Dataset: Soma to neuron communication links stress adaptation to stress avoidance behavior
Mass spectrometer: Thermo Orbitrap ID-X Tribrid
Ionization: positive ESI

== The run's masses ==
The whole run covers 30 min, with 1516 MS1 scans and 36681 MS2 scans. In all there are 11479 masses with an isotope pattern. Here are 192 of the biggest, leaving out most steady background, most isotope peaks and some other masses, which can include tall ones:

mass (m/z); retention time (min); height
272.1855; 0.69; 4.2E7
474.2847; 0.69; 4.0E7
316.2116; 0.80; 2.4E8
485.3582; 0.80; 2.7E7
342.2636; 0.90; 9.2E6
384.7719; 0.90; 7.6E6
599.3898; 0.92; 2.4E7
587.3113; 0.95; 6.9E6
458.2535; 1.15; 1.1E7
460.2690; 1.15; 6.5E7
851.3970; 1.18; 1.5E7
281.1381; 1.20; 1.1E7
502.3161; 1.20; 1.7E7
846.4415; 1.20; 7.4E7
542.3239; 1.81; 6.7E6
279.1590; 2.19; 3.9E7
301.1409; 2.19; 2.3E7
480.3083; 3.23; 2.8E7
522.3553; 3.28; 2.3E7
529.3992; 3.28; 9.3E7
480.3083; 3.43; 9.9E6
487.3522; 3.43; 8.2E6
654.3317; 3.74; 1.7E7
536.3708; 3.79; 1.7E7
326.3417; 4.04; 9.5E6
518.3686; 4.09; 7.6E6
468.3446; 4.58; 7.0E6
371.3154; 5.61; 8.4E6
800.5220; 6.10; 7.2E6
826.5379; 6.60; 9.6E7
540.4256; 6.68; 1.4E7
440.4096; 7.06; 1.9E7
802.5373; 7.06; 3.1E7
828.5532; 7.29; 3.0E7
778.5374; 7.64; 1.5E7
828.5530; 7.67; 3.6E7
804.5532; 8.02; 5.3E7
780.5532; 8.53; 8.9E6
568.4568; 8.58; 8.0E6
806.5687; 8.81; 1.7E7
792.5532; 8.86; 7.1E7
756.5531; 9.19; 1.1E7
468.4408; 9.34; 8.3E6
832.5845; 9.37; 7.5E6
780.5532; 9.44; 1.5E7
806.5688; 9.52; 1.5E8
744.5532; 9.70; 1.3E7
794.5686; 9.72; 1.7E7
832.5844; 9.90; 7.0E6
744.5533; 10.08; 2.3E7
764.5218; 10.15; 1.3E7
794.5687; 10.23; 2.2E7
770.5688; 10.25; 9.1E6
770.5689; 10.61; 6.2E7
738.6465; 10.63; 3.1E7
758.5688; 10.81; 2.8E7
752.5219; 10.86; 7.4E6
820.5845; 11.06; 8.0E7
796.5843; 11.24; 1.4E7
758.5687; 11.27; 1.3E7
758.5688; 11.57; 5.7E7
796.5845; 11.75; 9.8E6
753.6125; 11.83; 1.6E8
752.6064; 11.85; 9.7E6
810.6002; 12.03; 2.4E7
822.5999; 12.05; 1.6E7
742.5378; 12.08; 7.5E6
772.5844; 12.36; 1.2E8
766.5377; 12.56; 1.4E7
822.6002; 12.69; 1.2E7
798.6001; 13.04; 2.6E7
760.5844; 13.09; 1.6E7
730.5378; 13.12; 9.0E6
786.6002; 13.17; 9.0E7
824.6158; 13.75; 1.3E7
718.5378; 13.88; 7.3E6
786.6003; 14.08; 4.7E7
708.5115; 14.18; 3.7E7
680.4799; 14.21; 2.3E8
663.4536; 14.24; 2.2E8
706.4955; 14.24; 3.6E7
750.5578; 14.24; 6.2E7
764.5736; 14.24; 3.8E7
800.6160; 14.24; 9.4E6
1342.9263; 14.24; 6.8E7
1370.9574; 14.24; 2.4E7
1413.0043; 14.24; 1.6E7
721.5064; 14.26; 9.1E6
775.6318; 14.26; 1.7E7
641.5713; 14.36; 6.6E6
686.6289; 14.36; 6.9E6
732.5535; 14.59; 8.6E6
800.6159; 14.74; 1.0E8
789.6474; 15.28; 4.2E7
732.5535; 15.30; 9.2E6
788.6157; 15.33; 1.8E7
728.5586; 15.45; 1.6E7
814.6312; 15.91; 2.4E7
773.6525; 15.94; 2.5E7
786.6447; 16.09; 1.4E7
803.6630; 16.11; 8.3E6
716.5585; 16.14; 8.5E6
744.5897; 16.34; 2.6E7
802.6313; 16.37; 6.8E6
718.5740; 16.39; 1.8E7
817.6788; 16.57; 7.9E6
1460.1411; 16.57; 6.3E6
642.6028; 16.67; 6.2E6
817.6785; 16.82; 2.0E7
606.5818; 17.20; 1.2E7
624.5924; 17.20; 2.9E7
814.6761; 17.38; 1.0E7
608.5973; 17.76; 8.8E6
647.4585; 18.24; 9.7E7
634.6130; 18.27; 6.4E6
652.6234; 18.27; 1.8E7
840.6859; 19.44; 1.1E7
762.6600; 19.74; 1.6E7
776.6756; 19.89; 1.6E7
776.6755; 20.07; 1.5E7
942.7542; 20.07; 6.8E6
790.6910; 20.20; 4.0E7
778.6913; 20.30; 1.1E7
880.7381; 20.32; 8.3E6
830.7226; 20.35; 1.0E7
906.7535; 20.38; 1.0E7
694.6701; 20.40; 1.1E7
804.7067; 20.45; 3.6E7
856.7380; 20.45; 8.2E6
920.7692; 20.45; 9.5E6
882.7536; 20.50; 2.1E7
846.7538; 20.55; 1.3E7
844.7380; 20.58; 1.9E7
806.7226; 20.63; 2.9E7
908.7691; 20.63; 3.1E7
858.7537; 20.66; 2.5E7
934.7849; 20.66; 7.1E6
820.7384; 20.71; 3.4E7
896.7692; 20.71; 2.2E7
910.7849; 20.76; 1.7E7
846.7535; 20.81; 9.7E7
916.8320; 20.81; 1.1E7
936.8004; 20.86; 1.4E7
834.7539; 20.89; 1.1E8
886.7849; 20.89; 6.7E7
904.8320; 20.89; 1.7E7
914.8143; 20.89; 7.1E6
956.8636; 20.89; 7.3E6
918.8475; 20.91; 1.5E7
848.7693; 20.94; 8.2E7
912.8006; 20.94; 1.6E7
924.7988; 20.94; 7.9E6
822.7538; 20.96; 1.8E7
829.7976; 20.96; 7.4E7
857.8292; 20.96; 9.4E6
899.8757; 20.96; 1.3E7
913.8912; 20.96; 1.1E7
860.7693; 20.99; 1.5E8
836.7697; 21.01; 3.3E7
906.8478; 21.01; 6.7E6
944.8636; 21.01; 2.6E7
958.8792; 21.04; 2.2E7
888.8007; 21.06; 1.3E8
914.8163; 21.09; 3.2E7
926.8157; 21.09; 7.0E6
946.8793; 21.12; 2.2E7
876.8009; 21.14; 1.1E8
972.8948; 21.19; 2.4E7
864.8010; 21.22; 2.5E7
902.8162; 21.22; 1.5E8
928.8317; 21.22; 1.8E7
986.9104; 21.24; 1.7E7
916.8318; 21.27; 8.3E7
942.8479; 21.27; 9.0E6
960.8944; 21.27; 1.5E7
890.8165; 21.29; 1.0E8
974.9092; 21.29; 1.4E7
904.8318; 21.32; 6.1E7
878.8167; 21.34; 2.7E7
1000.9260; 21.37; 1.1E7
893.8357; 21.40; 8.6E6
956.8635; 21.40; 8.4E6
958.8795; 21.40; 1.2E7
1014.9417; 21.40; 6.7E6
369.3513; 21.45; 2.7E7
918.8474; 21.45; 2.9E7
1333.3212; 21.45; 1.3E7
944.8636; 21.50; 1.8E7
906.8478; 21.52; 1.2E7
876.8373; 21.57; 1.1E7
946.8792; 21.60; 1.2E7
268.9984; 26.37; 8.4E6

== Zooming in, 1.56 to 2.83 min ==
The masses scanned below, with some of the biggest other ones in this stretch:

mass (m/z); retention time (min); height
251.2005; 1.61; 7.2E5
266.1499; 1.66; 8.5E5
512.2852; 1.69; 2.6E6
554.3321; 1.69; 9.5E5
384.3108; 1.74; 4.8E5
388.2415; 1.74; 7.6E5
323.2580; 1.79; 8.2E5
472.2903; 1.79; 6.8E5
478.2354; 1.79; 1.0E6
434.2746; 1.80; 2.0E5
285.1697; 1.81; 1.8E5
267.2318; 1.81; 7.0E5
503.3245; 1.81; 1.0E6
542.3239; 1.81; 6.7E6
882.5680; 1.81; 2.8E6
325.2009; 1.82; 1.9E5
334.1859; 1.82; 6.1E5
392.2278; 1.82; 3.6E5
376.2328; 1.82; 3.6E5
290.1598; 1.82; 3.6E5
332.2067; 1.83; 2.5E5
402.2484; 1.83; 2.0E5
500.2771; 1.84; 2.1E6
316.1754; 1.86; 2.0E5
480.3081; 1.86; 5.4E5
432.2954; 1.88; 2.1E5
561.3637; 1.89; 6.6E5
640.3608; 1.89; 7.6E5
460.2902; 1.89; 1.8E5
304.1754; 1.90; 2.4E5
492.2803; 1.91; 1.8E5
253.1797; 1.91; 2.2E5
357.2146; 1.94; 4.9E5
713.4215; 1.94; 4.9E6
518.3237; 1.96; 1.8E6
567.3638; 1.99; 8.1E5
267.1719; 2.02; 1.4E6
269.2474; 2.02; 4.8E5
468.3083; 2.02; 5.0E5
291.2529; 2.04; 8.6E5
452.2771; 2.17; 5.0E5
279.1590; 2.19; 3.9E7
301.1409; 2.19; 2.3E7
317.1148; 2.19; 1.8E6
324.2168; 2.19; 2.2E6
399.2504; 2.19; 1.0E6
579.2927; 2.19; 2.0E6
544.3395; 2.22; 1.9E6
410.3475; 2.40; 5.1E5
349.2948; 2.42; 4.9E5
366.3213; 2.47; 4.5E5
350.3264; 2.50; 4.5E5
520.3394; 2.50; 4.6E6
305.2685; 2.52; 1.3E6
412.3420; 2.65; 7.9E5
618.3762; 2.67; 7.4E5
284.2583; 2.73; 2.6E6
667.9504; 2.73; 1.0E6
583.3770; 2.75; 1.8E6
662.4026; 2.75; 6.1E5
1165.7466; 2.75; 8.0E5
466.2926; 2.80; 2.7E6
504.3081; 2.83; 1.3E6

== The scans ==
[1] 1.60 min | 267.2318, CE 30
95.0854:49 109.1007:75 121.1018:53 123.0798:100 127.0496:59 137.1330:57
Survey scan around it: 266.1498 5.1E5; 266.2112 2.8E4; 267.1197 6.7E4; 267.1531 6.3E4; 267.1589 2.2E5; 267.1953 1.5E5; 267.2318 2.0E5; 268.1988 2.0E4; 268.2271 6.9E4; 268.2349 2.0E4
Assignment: Ion formula C17H31O2+; adduct and structure open. Likely class: Prenol lipids.
Structure candidates for C17H30O2 [M+H]+, most likely first:
  Hydroprene, CCOC(=O)C=C(C)C=CCC(C)CCCC(C)C (46%)
  [(2Z)-3,7-dimethylocta-2,6-dienyl] 4-methylhexanoate, CCC(C)CCC(=O)OCC=C(C)CCC=C(C)C (5%)
  COC1CCCC(C2(C)C3CCC(C3)C2(C)C)C1O (3%)
  something else (46%)
Fragment ions:
  95.0854 C7H11+ (loss of C10H20O2)
  109.1007 C8H13+ (loss of C9H18O2)
  121.1018 C9H13+ (loss of C8H18O2)
  123.0798 C8H11O+ (loss of C9H20O)
  137.1330 C10H17+ (loss of C7H14O2)

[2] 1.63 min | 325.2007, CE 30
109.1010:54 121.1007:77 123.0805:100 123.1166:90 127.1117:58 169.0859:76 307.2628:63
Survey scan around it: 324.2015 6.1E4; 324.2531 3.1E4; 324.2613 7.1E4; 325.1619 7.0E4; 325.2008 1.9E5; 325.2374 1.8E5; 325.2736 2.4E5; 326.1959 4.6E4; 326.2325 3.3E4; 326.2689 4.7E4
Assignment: Ion formula C18H29O5+; adduct and structure open.
Fragment ions:
  109.1010 C8H13+
  121.1007 C9H13+
  123.0805 C8H11O+
  123.1166 C9H15+
  127.1117 C8H15O+ (loss of C10H14O4)
  169.0859 C9H13O3+ (loss of C9H16O2)

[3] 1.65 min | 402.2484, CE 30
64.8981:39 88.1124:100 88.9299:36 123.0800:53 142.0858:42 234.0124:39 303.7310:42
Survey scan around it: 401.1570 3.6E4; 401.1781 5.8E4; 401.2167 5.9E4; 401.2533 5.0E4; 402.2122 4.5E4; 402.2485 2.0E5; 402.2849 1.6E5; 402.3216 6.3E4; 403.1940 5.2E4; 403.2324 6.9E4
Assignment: Ion formula probably C20H36NO7+. This scan alone may not settle the call. The spectrum may be mixed.
Fragment ions:
  88.1124 C5H14N+
  123.0800 C8H11O+
  142.0858 C7H12NO2+

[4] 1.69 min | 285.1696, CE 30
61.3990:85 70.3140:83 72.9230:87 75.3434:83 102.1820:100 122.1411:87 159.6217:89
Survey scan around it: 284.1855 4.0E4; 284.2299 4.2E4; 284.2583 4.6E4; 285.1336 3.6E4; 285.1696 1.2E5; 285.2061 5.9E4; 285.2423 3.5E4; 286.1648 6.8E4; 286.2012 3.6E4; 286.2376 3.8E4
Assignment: Ion formula probably C15H25O5+. This scan alone may not settle the call. Much of the strong signal is not assigned to this ion. The spectrum may be mixed.

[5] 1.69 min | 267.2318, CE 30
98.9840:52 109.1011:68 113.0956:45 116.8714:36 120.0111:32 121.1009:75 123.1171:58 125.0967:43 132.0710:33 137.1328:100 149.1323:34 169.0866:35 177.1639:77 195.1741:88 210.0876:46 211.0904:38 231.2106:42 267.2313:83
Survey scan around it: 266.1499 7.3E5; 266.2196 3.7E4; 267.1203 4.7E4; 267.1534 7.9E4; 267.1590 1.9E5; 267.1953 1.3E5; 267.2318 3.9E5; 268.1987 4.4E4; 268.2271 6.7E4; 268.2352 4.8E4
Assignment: Ion formula C17H31O2+; adduct and structure open.
Fragment ions:
  109.1011 C8H13+ (loss of C9H18O2)
  113.0956 C7H13O+ (loss of C10H18O)
  121.1009 C9H13+ (loss of C8H18O2)
  123.1171 C9H15+ (loss of C8H16O2)
  125.0967 C8H13O+ (loss of C9H18O)
  137.1328 C10H17+ (loss of C7H14O2)
  149.1323 C11H17+ (loss of C6H14O2)
  177.1639 C13H21+ (loss of C4H10O2)
  195.1741 C13H23O+ (loss of C4H8O)
  231.2106 C17H27+ (loss of 2 H2O)
  267.2313 precursor

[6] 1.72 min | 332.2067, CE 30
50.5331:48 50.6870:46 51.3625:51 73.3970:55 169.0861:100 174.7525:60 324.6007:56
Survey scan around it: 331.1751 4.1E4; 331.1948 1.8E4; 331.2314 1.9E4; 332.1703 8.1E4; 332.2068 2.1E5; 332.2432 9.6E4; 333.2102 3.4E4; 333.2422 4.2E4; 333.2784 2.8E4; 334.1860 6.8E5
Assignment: Ion formula probably C16H30NO6+. This scan alone may not settle the call. Much of the strong signal is not assigned to this ion.

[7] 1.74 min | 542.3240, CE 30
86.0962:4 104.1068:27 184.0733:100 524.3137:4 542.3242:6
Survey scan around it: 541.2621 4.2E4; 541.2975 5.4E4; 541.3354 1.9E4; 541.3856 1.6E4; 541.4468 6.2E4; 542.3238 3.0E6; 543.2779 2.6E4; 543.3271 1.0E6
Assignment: Fragments are those of a lysophosphatidylcholine. Mass fits LPC 20:5, C28H48NO7P, as [M+H]+. The chain is known only by its carbons and double bonds.
Fragment ions:
  86.0962 C5H12N+
  104.1068 C5H14NO+
  184.0733 C5H15NO4P+
  542.3242 precursor

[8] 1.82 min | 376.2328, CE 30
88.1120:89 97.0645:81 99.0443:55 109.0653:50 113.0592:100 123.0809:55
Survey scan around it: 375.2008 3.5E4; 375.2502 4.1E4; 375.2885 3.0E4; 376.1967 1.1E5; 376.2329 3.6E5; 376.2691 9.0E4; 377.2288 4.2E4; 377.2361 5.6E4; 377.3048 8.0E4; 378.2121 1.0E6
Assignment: Ion formula probably C18H34NO7+.
Fragment ions:
  88.1120 C5H14N+
  97.0645 C6H9O+
  99.0443 C5H7O2+
  109.0653 C7H9O+
  113.0592 C6H9O2+
  123.0809 C8H11O+

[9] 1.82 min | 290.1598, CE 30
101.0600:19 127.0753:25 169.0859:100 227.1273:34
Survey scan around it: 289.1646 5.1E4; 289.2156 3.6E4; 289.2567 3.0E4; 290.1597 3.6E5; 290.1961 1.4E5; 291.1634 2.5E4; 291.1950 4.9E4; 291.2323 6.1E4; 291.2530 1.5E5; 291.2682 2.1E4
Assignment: Ion formula C13H24NO6+; adduct and structure open.
Fragment ions:
  101.0600 C5H9O2+ (loss of C8H15NO4)
  127.0753 C7H11O2+ (loss of C6H13NO4)
  169.0859 C9H13O3+ (loss of C4H11NO3)
  227.1273 C12H19O4+ (loss of CH5NO2)

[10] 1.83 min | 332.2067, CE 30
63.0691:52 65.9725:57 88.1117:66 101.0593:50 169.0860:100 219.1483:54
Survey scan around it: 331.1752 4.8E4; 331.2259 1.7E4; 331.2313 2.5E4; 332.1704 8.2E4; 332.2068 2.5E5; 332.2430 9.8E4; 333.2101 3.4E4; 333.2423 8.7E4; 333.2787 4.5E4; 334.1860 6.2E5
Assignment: Ion formula probably C16H30NO6+. This scan alone may not settle the call.
Fragment ions:
  88.1117 C5H14N+
  101.0593 C5H9O2+
  169.0860 C9H13O3+ (loss of C7H17NO3)

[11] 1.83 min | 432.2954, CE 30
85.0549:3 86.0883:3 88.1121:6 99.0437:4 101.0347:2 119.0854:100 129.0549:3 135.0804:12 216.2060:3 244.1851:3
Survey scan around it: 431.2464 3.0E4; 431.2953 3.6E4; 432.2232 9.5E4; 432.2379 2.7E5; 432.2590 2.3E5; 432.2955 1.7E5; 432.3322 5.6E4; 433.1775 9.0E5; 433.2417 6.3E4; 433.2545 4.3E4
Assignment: Candidate ion formulas, none certain: C22H42NO7+, score 0.79. If C22H42NO7+: peaks explained: 135.0804 C9H11O+, 119.0854 C9H11+. The spectrum may be mixed.

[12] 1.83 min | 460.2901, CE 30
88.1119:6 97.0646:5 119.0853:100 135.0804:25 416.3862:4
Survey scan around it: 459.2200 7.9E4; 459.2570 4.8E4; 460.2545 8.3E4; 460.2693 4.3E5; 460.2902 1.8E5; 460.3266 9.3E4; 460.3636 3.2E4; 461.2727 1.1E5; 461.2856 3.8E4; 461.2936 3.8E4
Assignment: Candidate ion formulas, none certain: C23H42NO8+, score 0.89. If C23H42NO8+: fragments: 135.0804 C9H11O+, 119.0853 C9H11+, 97.0646 C6H9O+. The spectrum may be mixed.

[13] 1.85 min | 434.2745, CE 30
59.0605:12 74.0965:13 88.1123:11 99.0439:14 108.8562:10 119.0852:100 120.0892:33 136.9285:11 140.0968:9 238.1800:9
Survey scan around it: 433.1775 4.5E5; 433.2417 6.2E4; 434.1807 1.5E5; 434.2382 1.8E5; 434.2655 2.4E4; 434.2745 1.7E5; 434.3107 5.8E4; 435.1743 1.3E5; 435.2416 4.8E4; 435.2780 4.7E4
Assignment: Fragments with one fitting formula: 119.0852 C9H11+, 99.0439 C5H7O2+, 88.1123 C5H14N+, 74.0965 C4H12N+, 59.0605 C2H7N2+. The spectrum may be mixed.

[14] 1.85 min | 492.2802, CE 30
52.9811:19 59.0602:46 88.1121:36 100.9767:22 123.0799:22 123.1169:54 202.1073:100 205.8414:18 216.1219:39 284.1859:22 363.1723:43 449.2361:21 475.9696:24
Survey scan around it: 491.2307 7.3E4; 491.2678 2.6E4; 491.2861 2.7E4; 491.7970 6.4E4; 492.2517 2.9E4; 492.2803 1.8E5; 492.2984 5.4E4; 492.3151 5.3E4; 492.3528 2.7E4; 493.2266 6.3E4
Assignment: Fragments with one fitting formula: 123.1169 C9H15+, 123.0799 C8H11O+, 88.1121 C5H14N+, 59.0602 C2H7N2+. The spectrum may be mixed.

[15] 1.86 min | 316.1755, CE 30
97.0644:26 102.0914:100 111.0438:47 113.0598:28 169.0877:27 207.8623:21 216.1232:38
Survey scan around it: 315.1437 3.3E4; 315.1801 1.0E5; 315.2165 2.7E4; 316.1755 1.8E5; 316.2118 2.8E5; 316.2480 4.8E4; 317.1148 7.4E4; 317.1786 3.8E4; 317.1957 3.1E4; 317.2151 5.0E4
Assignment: Ion formula probably C15H26NO6+. The spectrum may be mixed.
Fragment ions:
  97.0644 C6H9O+
  102.0914 C5H12NO+
  111.0438 C6H7O2+
  113.0598 C6H9O2+
  169.0877 C12H11N+•
  216.1232 C10H18NO4+ (loss of C5H8O2)

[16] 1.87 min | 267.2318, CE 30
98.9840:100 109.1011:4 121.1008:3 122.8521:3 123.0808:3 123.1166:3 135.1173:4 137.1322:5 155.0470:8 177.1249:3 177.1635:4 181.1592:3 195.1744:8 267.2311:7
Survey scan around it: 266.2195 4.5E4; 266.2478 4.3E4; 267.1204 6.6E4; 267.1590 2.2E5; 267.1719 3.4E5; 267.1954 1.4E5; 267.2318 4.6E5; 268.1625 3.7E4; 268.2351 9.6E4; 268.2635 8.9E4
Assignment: Ion formula C17H31O2+; adduct and structure open. This scan alone may not settle the call. Much of the strong signal is not assigned to this ion. The spectrum may be mixed.

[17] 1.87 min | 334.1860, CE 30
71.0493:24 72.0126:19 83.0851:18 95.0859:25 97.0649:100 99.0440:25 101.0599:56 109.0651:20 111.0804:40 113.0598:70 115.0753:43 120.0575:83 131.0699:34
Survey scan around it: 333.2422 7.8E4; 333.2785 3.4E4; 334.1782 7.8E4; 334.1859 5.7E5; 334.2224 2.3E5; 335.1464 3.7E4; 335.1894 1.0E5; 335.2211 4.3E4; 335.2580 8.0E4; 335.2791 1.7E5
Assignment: Ion C15H28NO7+, likely [M+NH4]+ of C15H24O7; structure open. This scan alone may not settle the call.
Fragment ions:
  71.0493 C4H7O+
  83.0851 C6H11+
  95.0859 C7H11+
  97.0649 C6H9O+
  99.0440 C5H7O2+
  101.0599 C5H9O2+
  109.0651 C7H9O+
  111.0804 C7H11O+
  113.0598 C6H9O2+
  115.0753 C6H11O2+
  120.0575 C8H8O+•
  131.0699 C6H11O3+

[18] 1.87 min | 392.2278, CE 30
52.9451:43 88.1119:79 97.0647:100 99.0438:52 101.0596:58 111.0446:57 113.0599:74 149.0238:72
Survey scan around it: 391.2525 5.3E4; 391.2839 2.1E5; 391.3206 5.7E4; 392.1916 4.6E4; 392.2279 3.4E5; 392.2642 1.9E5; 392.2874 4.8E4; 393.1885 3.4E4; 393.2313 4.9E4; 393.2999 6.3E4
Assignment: Ion formula probably C18H34NO8+.
Fragment ions:
  88.1119 C5H14N+
  97.0647 C6H9O+
  99.0438 C5H7O2+
  101.0596 C5H9O2+
  111.0446 C6H7O2+
  113.0599 C6H9O2+
  149.0238 C8H5O3+

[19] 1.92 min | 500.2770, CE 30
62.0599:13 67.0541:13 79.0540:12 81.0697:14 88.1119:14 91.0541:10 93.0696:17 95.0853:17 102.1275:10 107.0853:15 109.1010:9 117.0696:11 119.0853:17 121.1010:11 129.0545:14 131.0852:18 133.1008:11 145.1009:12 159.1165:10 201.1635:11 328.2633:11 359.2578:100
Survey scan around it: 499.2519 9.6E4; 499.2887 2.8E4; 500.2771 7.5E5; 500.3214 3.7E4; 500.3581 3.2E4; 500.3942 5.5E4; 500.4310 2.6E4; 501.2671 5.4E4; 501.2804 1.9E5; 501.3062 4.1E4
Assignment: LPE 20:5, C25H42NO7P, [M+H]+; lysophosphatidylethanolamine by its class-specific fragments. The chain is known only by its carbons and double bonds.
Fragment ions:
  62.0599 C2H8NO+
  67.0541 C5H7+
  79.0540 C6H7+
  81.0697 C6H9+
  88.1119 C5H14N+
  91.0541 C7H7+
  93.0696 C7H9+
  95.0853 C7H11+
  102.1275 C6H16N+
  107.0853 C8H11+
  109.1010 C8H13+
  117.0696 C9H9+
  119.0853 C9H11+
  121.1010 C9H13+
  129.0545 C6H9O3+
  131.0852 C10H11+
  133.1008 C10H13+
  145.1009 C11H13+
  159.1165 C12H15+
  201.1635 C15H21+
  328.2633 C22H34NO+ (loss of C3H9O6P)
  359.2578 C23H35O3+ (loss of C2H8NO4P)

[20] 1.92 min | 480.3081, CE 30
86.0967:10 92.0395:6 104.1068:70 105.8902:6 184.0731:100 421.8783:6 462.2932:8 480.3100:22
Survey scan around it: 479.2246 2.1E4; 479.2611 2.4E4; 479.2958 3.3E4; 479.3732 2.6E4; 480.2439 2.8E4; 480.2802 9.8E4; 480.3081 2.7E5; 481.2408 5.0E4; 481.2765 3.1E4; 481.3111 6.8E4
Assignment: Fragments are those of a lysophosphatidylcholine. Mass fits LPC 15:1, C23H46NO7P, as [M+H]+. Double-bond position and branching are not determined.
Fragment ions:
  86.0967 C5H12N+
  104.1068 C5H14NO+
  184.0731 C5H15NO4P+
  480.3100 precursor

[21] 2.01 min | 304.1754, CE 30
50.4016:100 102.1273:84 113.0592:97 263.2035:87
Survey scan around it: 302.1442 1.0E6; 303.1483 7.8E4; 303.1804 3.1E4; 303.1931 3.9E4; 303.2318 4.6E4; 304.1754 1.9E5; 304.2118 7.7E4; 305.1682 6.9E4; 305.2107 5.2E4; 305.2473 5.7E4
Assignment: Ion formula probably C14H26NO6+. Much of the strong signal is not assigned to this ion.

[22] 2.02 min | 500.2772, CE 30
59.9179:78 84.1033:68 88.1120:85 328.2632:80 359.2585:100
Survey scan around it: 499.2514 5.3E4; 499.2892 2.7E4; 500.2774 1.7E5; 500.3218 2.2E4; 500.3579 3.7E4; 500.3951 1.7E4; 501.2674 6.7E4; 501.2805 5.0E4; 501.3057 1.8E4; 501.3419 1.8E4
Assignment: Fragments are those of a lysophosphatidylethanolamine. Mass fits LPE 20:5, C25H42NO7P, as [M+H]+. The chain is known only by its carbons and double bonds.
Fragment ions:
  88.1120 C5H14N+
  328.2632 C22H34NO+ (loss of C3H9O6P)
  359.2585 C23H35O3+ (loss of C2H8NO4P)

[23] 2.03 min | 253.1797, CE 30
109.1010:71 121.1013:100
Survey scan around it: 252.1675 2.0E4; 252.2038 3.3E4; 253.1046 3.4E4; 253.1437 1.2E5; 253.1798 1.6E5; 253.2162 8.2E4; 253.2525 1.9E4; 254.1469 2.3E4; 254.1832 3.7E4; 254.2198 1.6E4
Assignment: Ion formula probably C15H25O3+. This scan alone may not settle the call. The spectrum may be mixed.
Structure candidates for C15H24O3 [M+H]+, most likely first:
  methyl (6E)-7,11-dimethyl-3-oxododeca-6,10-dienoate, COC(=O)CC(=O)CCC=C(C)CCC=C(C)C (7%)
  [(5E)-6,10-dimethyl-2-oxoundeca-5,9-dienyl] acetate, CC(=O)OCC(=O)CCC=C(C)CCC=C(C)C (4%)
  something else (89%)
Fragment ions:
  109.1010 C8H13+ (loss of C7H12O3)
  121.1013 C9H13+ (loss of C6H12O3)

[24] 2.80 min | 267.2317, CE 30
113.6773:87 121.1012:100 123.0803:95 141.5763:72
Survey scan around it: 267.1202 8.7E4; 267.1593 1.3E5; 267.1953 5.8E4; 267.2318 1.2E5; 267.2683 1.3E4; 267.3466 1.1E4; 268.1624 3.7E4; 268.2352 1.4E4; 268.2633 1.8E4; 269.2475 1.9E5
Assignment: Ion formula C17H31O2+; adduct and structure open. This scan alone may not settle the call. The spectrum may be mixed.
Structure candidates for C17H30O2 [M+H]+, most likely first:
  Capensifuranone, CCCC(C)CC(C)CC(C)C1OC(=O)C(C)=C1C (15%)
  something else (85%)
Fragment ions:
  121.1012 C9H13+ (loss of C8H18O2)
  123.0803 C8H11O+ (loss of C9H20O)

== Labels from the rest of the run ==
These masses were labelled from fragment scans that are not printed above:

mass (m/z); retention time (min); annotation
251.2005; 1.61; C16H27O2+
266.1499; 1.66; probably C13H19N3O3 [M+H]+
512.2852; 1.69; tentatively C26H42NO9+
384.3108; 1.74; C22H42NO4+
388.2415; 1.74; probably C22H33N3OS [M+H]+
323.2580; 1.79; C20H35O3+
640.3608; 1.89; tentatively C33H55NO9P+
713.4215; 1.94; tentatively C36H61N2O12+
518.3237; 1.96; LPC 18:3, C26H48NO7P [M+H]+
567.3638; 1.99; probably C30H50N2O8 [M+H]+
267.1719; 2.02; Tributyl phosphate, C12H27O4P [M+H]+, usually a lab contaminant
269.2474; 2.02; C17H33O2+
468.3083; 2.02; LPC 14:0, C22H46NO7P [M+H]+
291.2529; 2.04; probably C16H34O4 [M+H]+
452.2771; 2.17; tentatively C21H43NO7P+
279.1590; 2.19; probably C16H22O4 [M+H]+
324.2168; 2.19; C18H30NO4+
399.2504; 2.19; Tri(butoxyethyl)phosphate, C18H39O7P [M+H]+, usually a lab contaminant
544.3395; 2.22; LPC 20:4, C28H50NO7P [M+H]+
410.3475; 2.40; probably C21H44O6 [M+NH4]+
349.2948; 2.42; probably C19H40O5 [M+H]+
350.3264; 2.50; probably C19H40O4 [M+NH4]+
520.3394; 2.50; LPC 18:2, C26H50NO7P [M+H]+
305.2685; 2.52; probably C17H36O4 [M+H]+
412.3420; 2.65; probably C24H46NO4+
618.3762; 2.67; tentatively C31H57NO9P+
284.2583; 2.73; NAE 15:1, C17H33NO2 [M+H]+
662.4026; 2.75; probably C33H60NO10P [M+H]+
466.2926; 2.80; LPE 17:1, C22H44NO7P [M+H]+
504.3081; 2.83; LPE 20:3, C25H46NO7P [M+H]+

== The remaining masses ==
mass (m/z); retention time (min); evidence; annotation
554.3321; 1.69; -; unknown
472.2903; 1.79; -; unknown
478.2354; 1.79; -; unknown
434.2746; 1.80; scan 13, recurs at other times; unknown (perhaps background, or a peak's tail)
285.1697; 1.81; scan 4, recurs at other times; tentatively C15H25O5+ (the spectrum may be mixed) (perhaps background, or a peak's tail)
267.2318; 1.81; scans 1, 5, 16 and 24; C17H31O2+
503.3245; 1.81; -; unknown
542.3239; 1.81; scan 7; LPC 20:5, C28H48NO7P [M+H]+
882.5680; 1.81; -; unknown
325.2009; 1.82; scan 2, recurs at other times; C18H29O5+ (perhaps background, or a peak's tail)
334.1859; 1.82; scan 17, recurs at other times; probably C15H24O7 [M+NH4]+ (perhaps background, or a peak's tail)
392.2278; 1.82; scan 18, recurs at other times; tentatively C18H34NO8+ (perhaps background, or a peak's tail)
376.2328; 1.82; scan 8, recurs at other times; tentatively C18H34NO7+ (perhaps background, or a peak's tail)
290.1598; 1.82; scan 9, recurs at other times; C13H24NO6+ (perhaps background, or a peak's tail)
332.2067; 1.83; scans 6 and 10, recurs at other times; tentatively C16H30NO6+ (the spectrum may be mixed) (perhaps background, or a peak's tail)
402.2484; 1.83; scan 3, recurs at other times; tentatively C20H36NO7+ (the spectrum may be mixed) (perhaps background, or a peak's tail)
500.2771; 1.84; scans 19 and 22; LPE 20:5, C25H42NO7P [M+H]+
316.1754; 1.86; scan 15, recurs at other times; tentatively C15H26NO6+ (the spectrum may be mixed) (perhaps background, or a peak's tail)
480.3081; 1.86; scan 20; LPC 15:1, C23H46NO7P [M+H]+
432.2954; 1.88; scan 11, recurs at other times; unknown (perhaps background, or a peak's tail)
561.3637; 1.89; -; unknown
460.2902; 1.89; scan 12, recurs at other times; unknown (perhaps background, or a peak's tail)
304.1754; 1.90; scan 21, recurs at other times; tentatively C14H26NO6+ (the spectrum may be mixed) (perhaps background, or a peak's tail)
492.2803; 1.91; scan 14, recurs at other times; unknown (perhaps background, or a peak's tail)
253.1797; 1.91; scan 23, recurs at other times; tentatively C15H25O3+ (the spectrum may be mixed) (perhaps background, or a peak's tail)
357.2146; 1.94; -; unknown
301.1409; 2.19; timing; probably [M+Na]+ of the molecule that gives 279.1590 (C16H22O4)
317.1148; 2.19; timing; probably [M+K]+ of the molecule that gives 279.1590 (C16H22O4)
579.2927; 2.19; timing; probably [2M+Na]+ of the molecule that gives 279.1590 (C16H22O4)
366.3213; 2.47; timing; probably [M+NH4]+ of the molecule that gives 349.2948 (C19H40O5)
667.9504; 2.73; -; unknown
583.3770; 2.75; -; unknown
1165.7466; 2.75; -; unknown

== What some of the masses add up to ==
- At 2.19 min, 4 masses probably come from one molecule, C16H22O4: 279.1590 [M+H]+, 301.1409 [M+Na]+, 317.1148 [M+K]+ and 579.2927 [2M+Na]+.
- At 2.42 min, 2 masses probably come from one molecule, C19H40O5: 349.2948 [M+H]+ and 366.3213 [M+NH4]+.